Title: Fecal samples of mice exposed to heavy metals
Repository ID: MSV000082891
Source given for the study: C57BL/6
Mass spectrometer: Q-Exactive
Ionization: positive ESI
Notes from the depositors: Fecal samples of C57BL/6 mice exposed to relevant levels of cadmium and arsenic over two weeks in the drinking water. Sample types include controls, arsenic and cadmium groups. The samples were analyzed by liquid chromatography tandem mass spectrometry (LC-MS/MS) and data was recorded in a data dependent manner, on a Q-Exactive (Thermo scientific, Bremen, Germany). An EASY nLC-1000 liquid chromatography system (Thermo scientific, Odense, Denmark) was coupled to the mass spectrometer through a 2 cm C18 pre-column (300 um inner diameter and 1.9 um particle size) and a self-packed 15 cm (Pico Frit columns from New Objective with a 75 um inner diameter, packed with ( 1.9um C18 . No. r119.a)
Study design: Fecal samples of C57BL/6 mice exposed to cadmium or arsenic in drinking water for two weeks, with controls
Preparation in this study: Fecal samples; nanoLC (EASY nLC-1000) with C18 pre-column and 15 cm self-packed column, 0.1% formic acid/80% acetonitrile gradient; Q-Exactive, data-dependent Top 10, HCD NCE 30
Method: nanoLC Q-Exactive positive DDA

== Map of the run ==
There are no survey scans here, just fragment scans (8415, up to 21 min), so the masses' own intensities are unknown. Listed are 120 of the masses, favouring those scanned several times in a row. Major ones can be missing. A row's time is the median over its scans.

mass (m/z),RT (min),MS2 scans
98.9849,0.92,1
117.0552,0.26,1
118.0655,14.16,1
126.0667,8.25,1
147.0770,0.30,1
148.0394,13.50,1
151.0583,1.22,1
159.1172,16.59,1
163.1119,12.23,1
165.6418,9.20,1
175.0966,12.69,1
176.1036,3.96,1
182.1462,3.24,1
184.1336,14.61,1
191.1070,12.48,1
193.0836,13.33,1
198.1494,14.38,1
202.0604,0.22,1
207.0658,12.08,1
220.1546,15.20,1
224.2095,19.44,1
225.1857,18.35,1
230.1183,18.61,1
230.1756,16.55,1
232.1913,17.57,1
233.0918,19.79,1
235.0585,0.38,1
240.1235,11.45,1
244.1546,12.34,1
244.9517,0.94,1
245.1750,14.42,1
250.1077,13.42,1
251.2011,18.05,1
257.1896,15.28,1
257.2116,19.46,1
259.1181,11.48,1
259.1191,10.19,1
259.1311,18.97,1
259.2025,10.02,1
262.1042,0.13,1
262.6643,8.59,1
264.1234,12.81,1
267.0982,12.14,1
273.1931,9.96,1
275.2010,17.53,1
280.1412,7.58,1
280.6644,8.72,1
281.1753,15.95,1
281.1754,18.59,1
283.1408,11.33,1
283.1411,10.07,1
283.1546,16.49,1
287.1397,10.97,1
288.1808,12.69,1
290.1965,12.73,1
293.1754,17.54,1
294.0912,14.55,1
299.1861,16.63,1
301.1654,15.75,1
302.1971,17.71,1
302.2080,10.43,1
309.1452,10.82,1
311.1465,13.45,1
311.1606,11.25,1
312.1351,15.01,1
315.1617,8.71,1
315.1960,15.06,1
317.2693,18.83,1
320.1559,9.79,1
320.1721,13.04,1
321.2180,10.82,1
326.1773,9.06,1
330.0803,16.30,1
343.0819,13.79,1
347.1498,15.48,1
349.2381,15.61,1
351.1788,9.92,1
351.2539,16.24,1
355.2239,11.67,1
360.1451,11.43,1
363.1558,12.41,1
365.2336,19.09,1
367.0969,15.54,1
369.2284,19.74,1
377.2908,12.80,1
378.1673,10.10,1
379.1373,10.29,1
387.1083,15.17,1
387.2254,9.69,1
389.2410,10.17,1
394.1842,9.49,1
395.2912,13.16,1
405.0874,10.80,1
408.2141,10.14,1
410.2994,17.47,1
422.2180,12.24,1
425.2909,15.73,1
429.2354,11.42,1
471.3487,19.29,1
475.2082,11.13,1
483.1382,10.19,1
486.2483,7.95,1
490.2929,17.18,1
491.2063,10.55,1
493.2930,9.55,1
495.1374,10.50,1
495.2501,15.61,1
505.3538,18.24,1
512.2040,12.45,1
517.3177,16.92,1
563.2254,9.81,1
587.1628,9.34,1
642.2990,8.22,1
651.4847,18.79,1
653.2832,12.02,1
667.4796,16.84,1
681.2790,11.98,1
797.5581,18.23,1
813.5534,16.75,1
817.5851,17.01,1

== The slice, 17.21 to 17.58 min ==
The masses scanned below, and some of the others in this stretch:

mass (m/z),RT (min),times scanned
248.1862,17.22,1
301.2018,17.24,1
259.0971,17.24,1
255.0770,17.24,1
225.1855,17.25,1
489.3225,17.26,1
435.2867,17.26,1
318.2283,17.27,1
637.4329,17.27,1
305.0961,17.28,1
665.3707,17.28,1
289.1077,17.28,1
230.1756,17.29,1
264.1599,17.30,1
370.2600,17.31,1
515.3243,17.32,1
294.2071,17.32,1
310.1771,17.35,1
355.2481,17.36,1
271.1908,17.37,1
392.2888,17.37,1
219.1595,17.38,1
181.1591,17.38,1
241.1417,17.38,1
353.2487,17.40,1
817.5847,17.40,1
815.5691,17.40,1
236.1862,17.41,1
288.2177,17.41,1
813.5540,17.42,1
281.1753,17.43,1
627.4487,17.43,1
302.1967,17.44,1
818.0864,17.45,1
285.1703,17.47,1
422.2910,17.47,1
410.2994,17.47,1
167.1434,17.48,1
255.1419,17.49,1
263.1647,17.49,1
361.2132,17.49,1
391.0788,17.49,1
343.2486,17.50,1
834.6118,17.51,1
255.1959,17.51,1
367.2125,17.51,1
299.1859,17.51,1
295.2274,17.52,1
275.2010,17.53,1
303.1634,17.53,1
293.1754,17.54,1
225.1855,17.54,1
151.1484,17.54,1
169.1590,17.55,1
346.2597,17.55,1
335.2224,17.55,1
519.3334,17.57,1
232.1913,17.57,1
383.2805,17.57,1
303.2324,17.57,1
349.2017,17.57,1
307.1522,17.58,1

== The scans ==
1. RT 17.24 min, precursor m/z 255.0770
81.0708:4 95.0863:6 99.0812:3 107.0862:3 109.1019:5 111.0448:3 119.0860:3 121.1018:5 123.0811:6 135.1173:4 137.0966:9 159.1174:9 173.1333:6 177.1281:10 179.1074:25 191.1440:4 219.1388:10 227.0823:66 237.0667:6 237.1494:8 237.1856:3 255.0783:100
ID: Best ion formula, uncertain: C14H11N2O3+. This spectrum alone may not be enough to confirm it.

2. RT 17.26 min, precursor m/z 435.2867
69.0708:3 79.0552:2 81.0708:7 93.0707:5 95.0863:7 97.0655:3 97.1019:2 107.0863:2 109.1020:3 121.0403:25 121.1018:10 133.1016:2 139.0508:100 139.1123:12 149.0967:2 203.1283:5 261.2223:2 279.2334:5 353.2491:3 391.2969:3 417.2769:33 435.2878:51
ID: Composition C24H39N2O5+; not identified further.
Peak formulas, by exact mass:
  435.2878 C24H39N2O5+ precursor
  417.2769 C24H37N2O4+
  279.2334 C18H31O2+
  203.1283 C10H19O4+
  139.1123 C9H15O+
  139.0508 C6H7N2O2+
  121.1018 C9H13+
  121.0403 C6H5N2O+
  95.0863 C7H11+
  93.0707 C7H9+
  81.0708 C6H9+

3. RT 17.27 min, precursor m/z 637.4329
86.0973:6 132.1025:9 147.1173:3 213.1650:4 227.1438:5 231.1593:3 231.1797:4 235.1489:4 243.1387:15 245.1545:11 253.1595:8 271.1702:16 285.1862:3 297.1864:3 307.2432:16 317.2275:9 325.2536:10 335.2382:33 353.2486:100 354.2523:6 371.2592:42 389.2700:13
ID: Fragments with one fitting formula: 132.1025 C6H14NO2+, 86.0973 C5H12N+.

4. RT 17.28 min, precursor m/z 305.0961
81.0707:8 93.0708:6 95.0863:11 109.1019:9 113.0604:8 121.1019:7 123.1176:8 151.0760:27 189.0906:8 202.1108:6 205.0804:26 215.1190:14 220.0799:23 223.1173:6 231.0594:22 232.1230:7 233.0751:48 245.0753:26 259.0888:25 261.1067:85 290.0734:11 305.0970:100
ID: Likely formula C15H16N2O3S ([M+H]+, ion C15H17N2O3S+).
Peak formulas, by exact mass:
  305.0970 C15H17N2O3S+ precursor
  290.0734 C14H14N2O3S+•
  261.1067 C14H17N2OS+
  245.0753 C13H13N2OS+
  233.0751 C12H13N2OS+
  231.0594 C12H11N2OS+
  220.0799 C12H14NOS+
  215.1190 C13H15N2O+
  205.0804 C11H13N2S+
  151.0760 C9H11O2+
  121.1019 C9H13+
  113.0604 C6H9O2+
  109.1019 C8H13+
  95.0863 C7H11+
  93.0708 C7H9+
  81.0707 C6H9+

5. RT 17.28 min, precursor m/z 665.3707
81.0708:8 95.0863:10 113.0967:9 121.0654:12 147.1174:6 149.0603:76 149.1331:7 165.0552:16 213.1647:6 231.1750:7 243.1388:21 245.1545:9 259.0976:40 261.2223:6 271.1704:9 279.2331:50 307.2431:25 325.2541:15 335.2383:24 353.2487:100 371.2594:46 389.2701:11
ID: Formula candidates: C39H53O9+, score 0.71. Top candidate: [M+H]+ of C39H52O9. If C39H53O9+: fragments: 389.2701 C24H37O4+, 371.2594 C24H35O3+, 353.2487 C24H33O2+, 335.2383 C24H31O+, 325.2541 C23H33O+, 307.2431 C23H31+, 279.2331 C18H31O2+, 271.1704 C18H23O2+, 261.2223 C18H29O+, 259.0976 C15H15O4+, 245.1545 C16H21O2+, 243.1388 C16H19O2+, 231.1750 C16H23O+, 213.1647 C16H21+, 165.0552 C9H9O3+, 149.1331 C11H17+, 149.0603 C9H9O2+, 147.1174 C11H15+, 121.0654 C8H9O+, 113.0967 C7H13O+, 95.0863 C7H11+, 81.0708 C6H9+.

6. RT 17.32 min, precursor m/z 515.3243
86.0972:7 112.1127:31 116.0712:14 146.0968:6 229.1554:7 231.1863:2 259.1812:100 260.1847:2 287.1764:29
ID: Likely formula C28H42N4O5 ([M+H]+, ion C28H43N4O5+).
Peak formulas, by exact mass:
  287.1764 C17H23N2O2+
  259.1812 C16H23N2O+
  229.1554 C11H21N2O3+
  146.0968 C10H12N+
  116.0712 C5H10NO2+
  112.1127 C7H14N+
  86.0972 C5H12N+

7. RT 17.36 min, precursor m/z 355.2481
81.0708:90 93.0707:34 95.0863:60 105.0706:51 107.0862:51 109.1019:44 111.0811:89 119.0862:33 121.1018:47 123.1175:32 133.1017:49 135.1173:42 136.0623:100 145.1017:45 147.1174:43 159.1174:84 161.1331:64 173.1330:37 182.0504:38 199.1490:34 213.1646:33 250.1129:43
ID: Best ion formula, uncertain: C20H35O5+. This ion alone may not settle the call.
Peak formulas, by exact mass:
  173.1330 C13H17+
  161.1331 C12H17+
  159.1174 C12H15+
  147.1174 C11H15+
  145.1017 C11H13+
  135.1173 C10H15+
  133.1017 C10H13+
  123.1175 C9H15+
  121.1018 C9H13+
  119.0862 C9H11+
  111.0811 C7H11O+
  109.1019 C8H13+
  107.0862 C8H11+
  105.0706 C8H9+
  95.0863 C7H11+
  93.0707 C7H9+
  81.0708 C6H9+

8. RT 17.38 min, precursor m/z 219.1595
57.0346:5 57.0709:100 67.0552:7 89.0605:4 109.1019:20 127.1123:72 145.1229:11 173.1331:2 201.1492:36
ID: [M+H]+ of MG 8:0, C11H22O4; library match, given at the level the spectrum supports. The spectrum gives chain length, not branching or attachment site.
Peak formulas, by exact mass:
  201.1492 C11H21O3+
  145.1229 C8H17O2+
  127.1123 C8H15O+
  109.1019 C8H13+
  89.0605 C4H9O2+
  67.0552 C5H7+
  57.0709 C4H9+
  57.0346 C3H5O+

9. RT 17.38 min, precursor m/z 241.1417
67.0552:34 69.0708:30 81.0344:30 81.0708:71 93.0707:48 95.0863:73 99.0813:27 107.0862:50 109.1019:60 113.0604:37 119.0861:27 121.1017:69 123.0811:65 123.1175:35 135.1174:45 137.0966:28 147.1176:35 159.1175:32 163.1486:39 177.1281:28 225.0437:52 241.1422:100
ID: Elutes with scan 8, and the two masses fit one molecule, C11H22O4, as [M+H]+ there and [M+Na]+ here. That would make the ion C11H22NaO4+.
Peak formulas, by exact mass:
  241.1422 C11H22NaO4+ precursor
  147.1176 C11H15+
  137.0966 C9H13O+
  135.1174 C10H15+
  123.1175 C9H15+
  123.0811 C8H11O+
  121.1017 C9H13+
  119.0861 C9H11+
  113.0604 C6H9O2+
  109.1019 C8H13+
  107.0862 C8H11+
  99.0813 C6H11O+
  95.0863 C7H11+
  93.0707 C7H9+
  81.0708 C6H9+
  81.0344 C5H5O+
  69.0708 C5H9+
  67.0552 C5H7+

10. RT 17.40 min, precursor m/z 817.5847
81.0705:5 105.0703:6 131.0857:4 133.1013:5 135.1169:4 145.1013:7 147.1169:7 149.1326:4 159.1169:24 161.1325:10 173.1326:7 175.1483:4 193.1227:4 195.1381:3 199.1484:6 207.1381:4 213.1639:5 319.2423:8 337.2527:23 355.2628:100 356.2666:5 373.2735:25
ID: Composition C48H81O10+; not identified further. This ion alone may not settle the call.

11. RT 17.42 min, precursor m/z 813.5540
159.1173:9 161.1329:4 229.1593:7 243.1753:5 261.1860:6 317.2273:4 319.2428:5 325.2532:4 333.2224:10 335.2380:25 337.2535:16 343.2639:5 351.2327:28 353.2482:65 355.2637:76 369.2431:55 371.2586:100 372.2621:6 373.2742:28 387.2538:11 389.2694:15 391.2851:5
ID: [2M+H]+ of C24H38O5; a weak lead is CC(CCC(=O)O)C1CCC2C3C(=O)C(O)C4CC(O)CCC4(C)C3CCC12C or something close to it. Class: Steroids and steroid derivatives. This ion alone may not settle the call.
Peak formulas, by exact mass:
  391.2851 C24H39O4+
  389.2694 C24H37O4+
  387.2538 C24H35O4+
  371.2586 C24H35O3+
  369.2431 C24H33O3+
  355.2637 C24H35O2+
  353.2482 C24H33O2+
  351.2327 C24H31O2+
  343.2639 C23H35O2+
  337.2535 C24H33O+
  335.2380 C24H31O+
  333.2224 C24H29O+
  325.2532 C23H33O+
  319.2428 C24H31+
  317.2273 C24H29+
  261.1860 C17H25O2+
  243.1753 C17H23O+
  229.1593 C16H21O+
  161.1329 C12H17+
  159.1173 C12H15+

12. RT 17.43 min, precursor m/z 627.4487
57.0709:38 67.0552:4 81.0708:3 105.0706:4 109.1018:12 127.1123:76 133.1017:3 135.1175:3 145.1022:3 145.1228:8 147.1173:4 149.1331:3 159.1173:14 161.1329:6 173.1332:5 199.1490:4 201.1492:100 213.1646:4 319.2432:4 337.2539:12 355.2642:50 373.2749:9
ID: Fragments with one fitting formula: 161.1329 C12H17+, 159.1173 C12H15+, 127.1123 C8H15O+, 109.1018 C8H13+.

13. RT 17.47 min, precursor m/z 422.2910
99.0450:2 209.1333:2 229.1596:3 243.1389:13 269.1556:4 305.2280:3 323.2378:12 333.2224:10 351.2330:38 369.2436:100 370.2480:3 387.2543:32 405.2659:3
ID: Composition C24H40NO5+; not identified further. Class: Steroids and steroid derivatives.
Peak formulas, by exact mass:
  387.2543 C24H35O4+
  369.2436 C24H33O3+
  351.2330 C24H31O2+
  333.2224 C24H29O+
  323.2378 C23H31O+

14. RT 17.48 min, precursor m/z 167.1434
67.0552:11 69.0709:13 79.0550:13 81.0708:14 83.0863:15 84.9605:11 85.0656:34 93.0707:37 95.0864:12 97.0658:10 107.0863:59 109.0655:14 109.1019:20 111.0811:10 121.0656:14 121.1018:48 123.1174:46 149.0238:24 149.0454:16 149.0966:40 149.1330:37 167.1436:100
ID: Composition C11H19O+; not identified further.
Peak formulas, by exact mass:
  167.1436 C11H19O+ precursor
  149.1330 C11H17+
  123.1174 C9H15+
  121.1018 C9H13+
  111.0811 C7H11O+
  109.1019 C8H13+
  109.0655 C7H9O+
  107.0863 C8H11+
  97.0658 C6H9O+
  95.0864 C7H11+
  93.0707 C7H9+
  85.0656 C5H9O+
  83.0863 C6H11+
  81.0708 C6H9+
  79.0550 C6H7+
  69.0709 C5H9+
  67.0552 C5H7+

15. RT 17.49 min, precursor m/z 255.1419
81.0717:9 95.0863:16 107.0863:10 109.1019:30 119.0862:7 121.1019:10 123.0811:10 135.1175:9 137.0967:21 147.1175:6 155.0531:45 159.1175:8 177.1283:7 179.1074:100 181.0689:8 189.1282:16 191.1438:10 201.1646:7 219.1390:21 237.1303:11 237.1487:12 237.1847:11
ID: Likely formula C14H22O2S ([M+H]+, ion C14H23O2S+).
Peak formulas, by exact mass:
  219.1390 C14H19O2+
  191.1438 C13H19O+
  189.1282 C13H17O+
  181.0689 C10H13OS+
  179.1074 C11H15O2+
  177.1283 C12H17O+
  159.1175 C12H15+
  155.0531 C8H11OS+
  147.1175 C11H15+
  137.0967 C9H13O+
  135.1175 C10H15+
  123.0811 C8H11O+
  121.1019 C9H13+
  119.0862 C9H11+
  109.1019 C8H13+
  107.0863 C8H11+
  95.0863 C7H11+

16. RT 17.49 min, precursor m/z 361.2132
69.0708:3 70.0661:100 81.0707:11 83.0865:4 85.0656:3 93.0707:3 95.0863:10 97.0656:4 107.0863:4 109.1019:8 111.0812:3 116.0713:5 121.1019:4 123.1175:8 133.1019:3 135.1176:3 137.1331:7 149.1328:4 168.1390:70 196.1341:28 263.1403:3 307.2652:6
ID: [M+H]+ of C20H28N2O4; a weak lead is CC(C)(C)CC(=O)N1CCCC1C(=O)NC(Cc1ccccc1)C(=O)O or something close to it.
Peak formulas, by exact mass:
  196.1341 C11H18NO2+
  168.1390 C10H18NO+
  137.1331 C10H17+
  123.1175 C9H15+
  121.1019 C9H13+
  116.0713 C5H10NO2+
  109.1019 C8H13+
  95.0863 C7H11+
  81.0707 C6H9+
  70.0661 C4H8N+

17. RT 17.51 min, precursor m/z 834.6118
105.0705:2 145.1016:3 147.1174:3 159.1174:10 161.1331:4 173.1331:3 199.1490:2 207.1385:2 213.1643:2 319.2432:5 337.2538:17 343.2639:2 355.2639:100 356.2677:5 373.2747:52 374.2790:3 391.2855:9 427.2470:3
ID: Best ion formula, uncertain: C48H84NO10+.
Peak formulas, by exact mass:
  391.2855 C24H39O4+
  373.2747 C24H37O3+
  355.2639 C24H35O2+
  337.2538 C24H33O+
  319.2432 C24H31+
  161.1331 C12H17+
  159.1174 C12H15+

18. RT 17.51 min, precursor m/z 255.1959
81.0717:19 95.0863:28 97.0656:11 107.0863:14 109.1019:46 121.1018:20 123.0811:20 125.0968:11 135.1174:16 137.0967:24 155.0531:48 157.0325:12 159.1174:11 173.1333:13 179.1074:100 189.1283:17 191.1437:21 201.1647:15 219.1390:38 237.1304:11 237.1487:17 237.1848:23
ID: Likely formula C15H26O3 ([M+H]+, ion C15H27O3+).
Peak formulas, by exact mass:
  201.1647 C15H21+
  191.1437 C13H19O+
  189.1283 C13H17O+
  173.1333 C13H17+
  159.1174 C12H15+
  137.0967 C9H13O+
  135.1174 C10H15+
  125.0968 C8H13O+
  123.0811 C8H11O+
  121.1018 C9H13+
  109.1019 C8H13+
  107.0863 C8H11+
  97.0656 C6H9O+
  95.0863 C7H11+

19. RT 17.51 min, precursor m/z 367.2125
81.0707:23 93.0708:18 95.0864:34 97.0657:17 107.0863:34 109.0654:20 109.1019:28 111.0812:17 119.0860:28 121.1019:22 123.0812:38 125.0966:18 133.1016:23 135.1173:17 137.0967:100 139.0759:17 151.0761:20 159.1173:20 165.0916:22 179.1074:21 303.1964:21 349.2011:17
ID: Best ion formula, uncertain: C20H31O6+.
Peak formulas, by exact mass:
  303.1964 C19H27O3+
  179.1074 C11H15O2+
  165.0916 C10H13O2+
  159.1173 C12H15+
  151.0761 C9H11O2+
  139.0759 C8H11O2+
  137.0967 C9H13O+
  135.1173 C10H15+
  133.1016 C10H13+
  125.0966 C8H13O+
  123.0812 C8H11O+
  121.1019 C9H13+
  119.0860 C9H11+
  111.0812 C7H11O+
  109.1019 C8H13+
  109.0654 C7H9O+
  107.0863 C8H11+
  97.0657 C6H9O+
  95.0864 C7H11+
  93.0708 C7H9+
  81.0707 C6H9+

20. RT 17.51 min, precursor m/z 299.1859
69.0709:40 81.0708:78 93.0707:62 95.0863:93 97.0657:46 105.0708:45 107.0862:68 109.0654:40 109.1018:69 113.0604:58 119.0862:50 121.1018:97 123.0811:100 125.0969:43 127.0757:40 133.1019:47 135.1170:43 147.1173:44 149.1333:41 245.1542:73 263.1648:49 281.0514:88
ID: Likely formula C16H26O5 ([M+H]+, ion C16H27O5+).
Peak formulas, by exact mass:
  263.1648 C16H23O3+
  245.1542 C16H21O2+
  149.1333 C11H17+
  147.1173 C11H15+
  135.1170 C10H15+
  133.1019 C10H13+
  127.0757 C7H11O2+
  125.0969 C8H13O+
  123.0811 C8H11O+
  121.1018 C9H13+
  119.0862 C9H11+
  113.0604 C6H9O2+
  109.1018 C8H13+
  109.0654 C7H9O+
  107.0862 C8H11+
  105.0708 C8H9+
  97.0657 C6H9O+
  95.0863 C7H11+
  93.0707 C7H9+
  81.0708 C6H9+
  69.0709 C5H9+
Chance of each structure for C16H26O5 [M+H]+:
  CC1CCC2(C)C(C)C(O)OC3OC4(C)CCC1C32OO4 (9%)
  CC1CCC2C(C)C(O)OC3OC4(C)CCC1C32COO4 (3%)
  CC1CCC2C(C)C(CO)OC3OC4(C)CCC1C32OO4 (3%)
  none of these (85%)

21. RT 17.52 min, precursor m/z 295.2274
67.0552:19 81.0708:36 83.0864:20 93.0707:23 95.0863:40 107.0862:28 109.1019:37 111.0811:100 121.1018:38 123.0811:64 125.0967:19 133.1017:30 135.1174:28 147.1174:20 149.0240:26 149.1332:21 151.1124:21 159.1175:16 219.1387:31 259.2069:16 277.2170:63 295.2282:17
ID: Composition C18H31O3+; not identified further.
Peak formulas, by exact mass:
  295.2282 C18H31O3+ precursor
  277.2170 C18H29O2+
  259.2069 C18H27O+
  159.1175 C12H15+
  151.1124 C10H15O+
  149.1332 C11H17+
  147.1174 C11H15+
  135.1174 C10H15+
  133.1017 C10H13+
  125.0967 C8H13O+
  123.0811 C8H11O+
  121.1018 C9H13+
  111.0811 C7H11O+
  109.1019 C8H13+
  107.0862 C8H11+
  95.0863 C7H11+
  93.0707 C7H9+
  83.0864 C6H11+
  81.0708 C6H9+
  67.0552 C5H7+

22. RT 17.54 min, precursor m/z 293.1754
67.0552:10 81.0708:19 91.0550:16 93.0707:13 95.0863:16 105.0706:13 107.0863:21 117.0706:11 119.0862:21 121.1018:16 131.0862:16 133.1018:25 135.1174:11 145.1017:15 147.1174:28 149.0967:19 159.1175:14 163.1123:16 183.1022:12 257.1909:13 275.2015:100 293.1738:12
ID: Composition C17H25O4+; not identified further.
Peak formulas, by exact mass:
  293.1738 C17H25O4+ precursor
  183.1022 C10H15O3+
  163.1123 C11H15O+
  159.1175 C12H15+
  149.0967 C10H13O+
  147.1174 C11H15+
  145.1017 C11H13+
  135.1174 C10H15+
  133.1018 C10H13+
  131.0862 C10H11+
  121.1018 C9H13+
  119.0862 C9H11+
  117.0706 C9H9+
  107.0863 C8H11+
  105.0706 C8H9+
  95.0863 C7H11+
  93.0707 C7H9+
  91.0550 C7H7+
  81.0708 C6H9+
  67.0552 C5H7+

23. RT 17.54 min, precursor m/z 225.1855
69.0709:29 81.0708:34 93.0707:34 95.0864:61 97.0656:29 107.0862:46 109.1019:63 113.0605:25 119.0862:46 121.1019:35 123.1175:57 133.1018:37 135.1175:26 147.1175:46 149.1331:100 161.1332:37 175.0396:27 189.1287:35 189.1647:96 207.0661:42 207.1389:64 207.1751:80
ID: Composition C14H25O2+; not identified further.
Peak formulas, by exact mass:
  207.1751 C14H23O+
  189.1647 C14H21+
  161.1332 C12H17+
  149.1331 C11H17+
  147.1175 C11H15+
  135.1175 C10H15+
  123.1175 C9H15+
  121.1019 C9H13+
  119.0862 C9H11+
  113.0605 C6H9O2+
  109.1019 C8H13+
  107.0862 C8H11+
  97.0656 C6H9O+
  95.0864 C7H11+
  93.0707 C7H9+
  81.0708 C6H9+
  69.0709 C5H9+

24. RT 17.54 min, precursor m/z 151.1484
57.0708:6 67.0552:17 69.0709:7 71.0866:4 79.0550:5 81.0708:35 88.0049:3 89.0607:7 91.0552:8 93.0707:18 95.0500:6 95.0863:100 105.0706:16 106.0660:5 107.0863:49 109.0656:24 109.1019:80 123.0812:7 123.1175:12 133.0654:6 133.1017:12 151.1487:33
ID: Composition C11H19+; not identified further.
Peak formulas, by exact mass:
  151.1487 C11H19+ precursor
  123.1175 C9H15+
  109.1019 C8H13+
  107.0863 C8H11+
  95.0863 C7H11+
  93.0707 C7H9+
  81.0708 C6H9+
  79.0550 C6H7+
  71.0866 C5H11+
  69.0709 C5H9+
  67.0552 C5H7+
  57.0708 C4H9+

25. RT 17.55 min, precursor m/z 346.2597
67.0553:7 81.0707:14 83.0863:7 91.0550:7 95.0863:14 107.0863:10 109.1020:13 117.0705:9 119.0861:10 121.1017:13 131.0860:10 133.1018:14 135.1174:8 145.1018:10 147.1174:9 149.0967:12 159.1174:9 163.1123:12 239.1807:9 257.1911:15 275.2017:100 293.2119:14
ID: Likely formula C18H32O5 ([M+NH4]+, ion C18H36NO5+).
Peak formulas, by exact mass:
  293.2119 C18H29O3+
  275.2017 C18H27O2+
  257.1911 C18H25O+
  163.1123 C11H15O+
  159.1174 C12H15+
  149.0967 C10H13O+
  147.1174 C11H15+
  145.1018 C11H13+
  135.1174 C10H15+
  133.1018 C10H13+
  131.0860 C10H11+
  121.1017 C9H13+
  119.0861 C9H11+
  117.0705 C9H9+
  109.1020 C8H13+
  107.0863 C8H11+
  95.0863 C7H11+
  91.0550 C7H7+
  83.0863 C6H11+
  81.0707 C6H9+
  67.0553 C5H7+

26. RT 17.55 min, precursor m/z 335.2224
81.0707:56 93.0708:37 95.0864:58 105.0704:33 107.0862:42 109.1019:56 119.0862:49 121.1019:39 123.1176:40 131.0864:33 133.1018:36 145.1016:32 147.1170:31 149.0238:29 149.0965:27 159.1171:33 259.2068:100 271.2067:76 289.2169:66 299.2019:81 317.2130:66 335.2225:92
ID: Composition C20H31O4+; not identified further.
Peak formulas, by exact mass:
  335.2225 C20H31O4+ precursor
  317.2130 C20H29O3+
  299.2019 C20H27O2+
  289.2169 C19H29O2+
  271.2067 C19H27O+
  259.2068 C18H27O+
  159.1171 C12H15+
  149.0965 C10H13O+
  149.0238 C8H5O3+
  147.1170 C11H15+
  145.1016 C11H13+
  133.1018 C10H13+
  131.0864 C10H11+
  123.1176 C9H15+
  121.1019 C9H13+
  119.0862 C9H11+
  109.1019 C8H13+
  107.0862 C8H11+
  105.0704 C8H9+
  95.0864 C7H11+
  93.0708 C7H9+
  81.0707 C6H9+

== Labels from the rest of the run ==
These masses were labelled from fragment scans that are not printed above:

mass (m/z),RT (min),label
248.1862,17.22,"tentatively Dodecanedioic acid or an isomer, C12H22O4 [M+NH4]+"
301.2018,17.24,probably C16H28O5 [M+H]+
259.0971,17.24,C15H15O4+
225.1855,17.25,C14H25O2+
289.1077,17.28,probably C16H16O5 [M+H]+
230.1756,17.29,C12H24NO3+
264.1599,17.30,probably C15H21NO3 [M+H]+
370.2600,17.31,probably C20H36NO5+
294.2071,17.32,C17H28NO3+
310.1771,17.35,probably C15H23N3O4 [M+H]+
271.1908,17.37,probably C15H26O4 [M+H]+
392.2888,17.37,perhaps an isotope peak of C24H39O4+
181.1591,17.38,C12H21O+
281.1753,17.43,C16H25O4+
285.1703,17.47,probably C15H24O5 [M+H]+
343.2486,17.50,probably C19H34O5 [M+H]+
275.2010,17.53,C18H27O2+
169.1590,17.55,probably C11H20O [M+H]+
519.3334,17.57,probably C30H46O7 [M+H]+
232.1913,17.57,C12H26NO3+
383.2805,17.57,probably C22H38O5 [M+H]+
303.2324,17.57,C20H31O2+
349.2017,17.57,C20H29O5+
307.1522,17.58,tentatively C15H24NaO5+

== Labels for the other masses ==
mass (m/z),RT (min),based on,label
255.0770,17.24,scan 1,tentatively C14H11N2O3+
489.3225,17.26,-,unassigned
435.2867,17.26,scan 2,C24H39N2O5+
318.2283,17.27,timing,probably [M+NH4]+ of the molecule that gives 301.2018 (C16H28O5)
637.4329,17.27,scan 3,unassigned
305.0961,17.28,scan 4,probably C15H16N2O3S [M+H]+
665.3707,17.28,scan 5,unassigned
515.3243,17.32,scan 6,probably C28H42N4O5 [M+H]+
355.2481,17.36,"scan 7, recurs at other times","tentatively C20H35O5+ (perhaps background, or a peak's tail)"
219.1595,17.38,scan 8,"putatively MG 8:0, C11H22O4 [M+H]+"
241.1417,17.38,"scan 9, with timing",probably [M+Na]+ of the molecule that gives 219.1595 (putatively MG 8:0)
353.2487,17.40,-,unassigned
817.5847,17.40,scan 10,probably C48H81O10+
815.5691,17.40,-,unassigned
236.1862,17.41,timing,probably [M+NH4]+ of the molecule that gives 219.1595 (putatively MG 8:0)
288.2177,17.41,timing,probably [M+NH4]+ of the molecule that gives 271.1908 (C15H26O4)
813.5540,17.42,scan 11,"tentatively CC(CCC(=O)O)C1CCC2C3C(=O)C(O)C4CC(O)CCC4(C)C3CCC12C or an isomer, C24H38O5 [2M+H]+"
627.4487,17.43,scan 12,unassigned
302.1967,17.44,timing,probably [M+NH4]+ of the molecule that gives 285.1703 (C15H24O5)
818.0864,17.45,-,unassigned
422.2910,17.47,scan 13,C24H40NO5+
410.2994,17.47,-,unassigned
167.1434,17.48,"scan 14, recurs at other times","C11H19O+ (perhaps background, or a peak's tail)"
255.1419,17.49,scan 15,probably C14H22O2S [M+H]+
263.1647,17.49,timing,probably [M+H-2H2O]+ of the molecule that gives 299.1859 (C16H26O5)
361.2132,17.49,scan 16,"tentatively CC(C)(C)CC(=O)N1CCCC1C(=O)NC(Cc1ccccc1)C(=O)O or an isomer, C20H28N2O4 [M+H]+"
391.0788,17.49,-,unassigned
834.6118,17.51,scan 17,tentatively C48H84NO10+
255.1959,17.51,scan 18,probably C15H26O3 [M+H]+
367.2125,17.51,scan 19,tentatively C20H31O6+
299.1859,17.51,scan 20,probably C16H26O5 [M+H]+
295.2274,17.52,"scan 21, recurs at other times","C18H31O3+ (perhaps background, or a peak's tail)"
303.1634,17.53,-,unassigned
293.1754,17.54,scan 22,C17H25O4+
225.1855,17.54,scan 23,C14H25O2+
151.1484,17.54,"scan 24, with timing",probably [M+H-H2O]+ of the molecule that gives 169.1590 (C11H20O)
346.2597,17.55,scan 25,probably C18H32O5 [M+NH4]+
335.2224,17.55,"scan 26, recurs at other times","C20H31O4+ (perhaps background, or a peak's tail)"

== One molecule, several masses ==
- At 17.24 min, 2 masses probably come from one molecule, C16H28O5: 301.2018 [M+H]+ and 318.2283 [M+NH4]+.
- At 17.37 min, 2 masses probably come from one molecule, C15H26O4: 271.1908 [M+H]+ and 288.2177 [M+NH4]+.
- At 17.38 min, 3 masses probably come from one molecule, putatively MG 8:0 (C11H22O4): 219.1595 [M+H]+, 241.1417 [M+Na]+ and 236.1862 [M+NH4]+.
- At 17.47 min, 2 masses probably come from one molecule, C15H24O5: 285.1703 [M+H]+ and 302.1967 [M+NH4]+.
- At 17.51 min, 2 masses probably come from one molecule, C16H26O5: 299.1859 [M+H]+ and 263.1647 [M+H-2H2O]+.
- At 17.55 min, 2 masses probably come from one molecule, C11H20O: 169.1590 [M+H]+ and 151.1484 [M+H-H2O]+.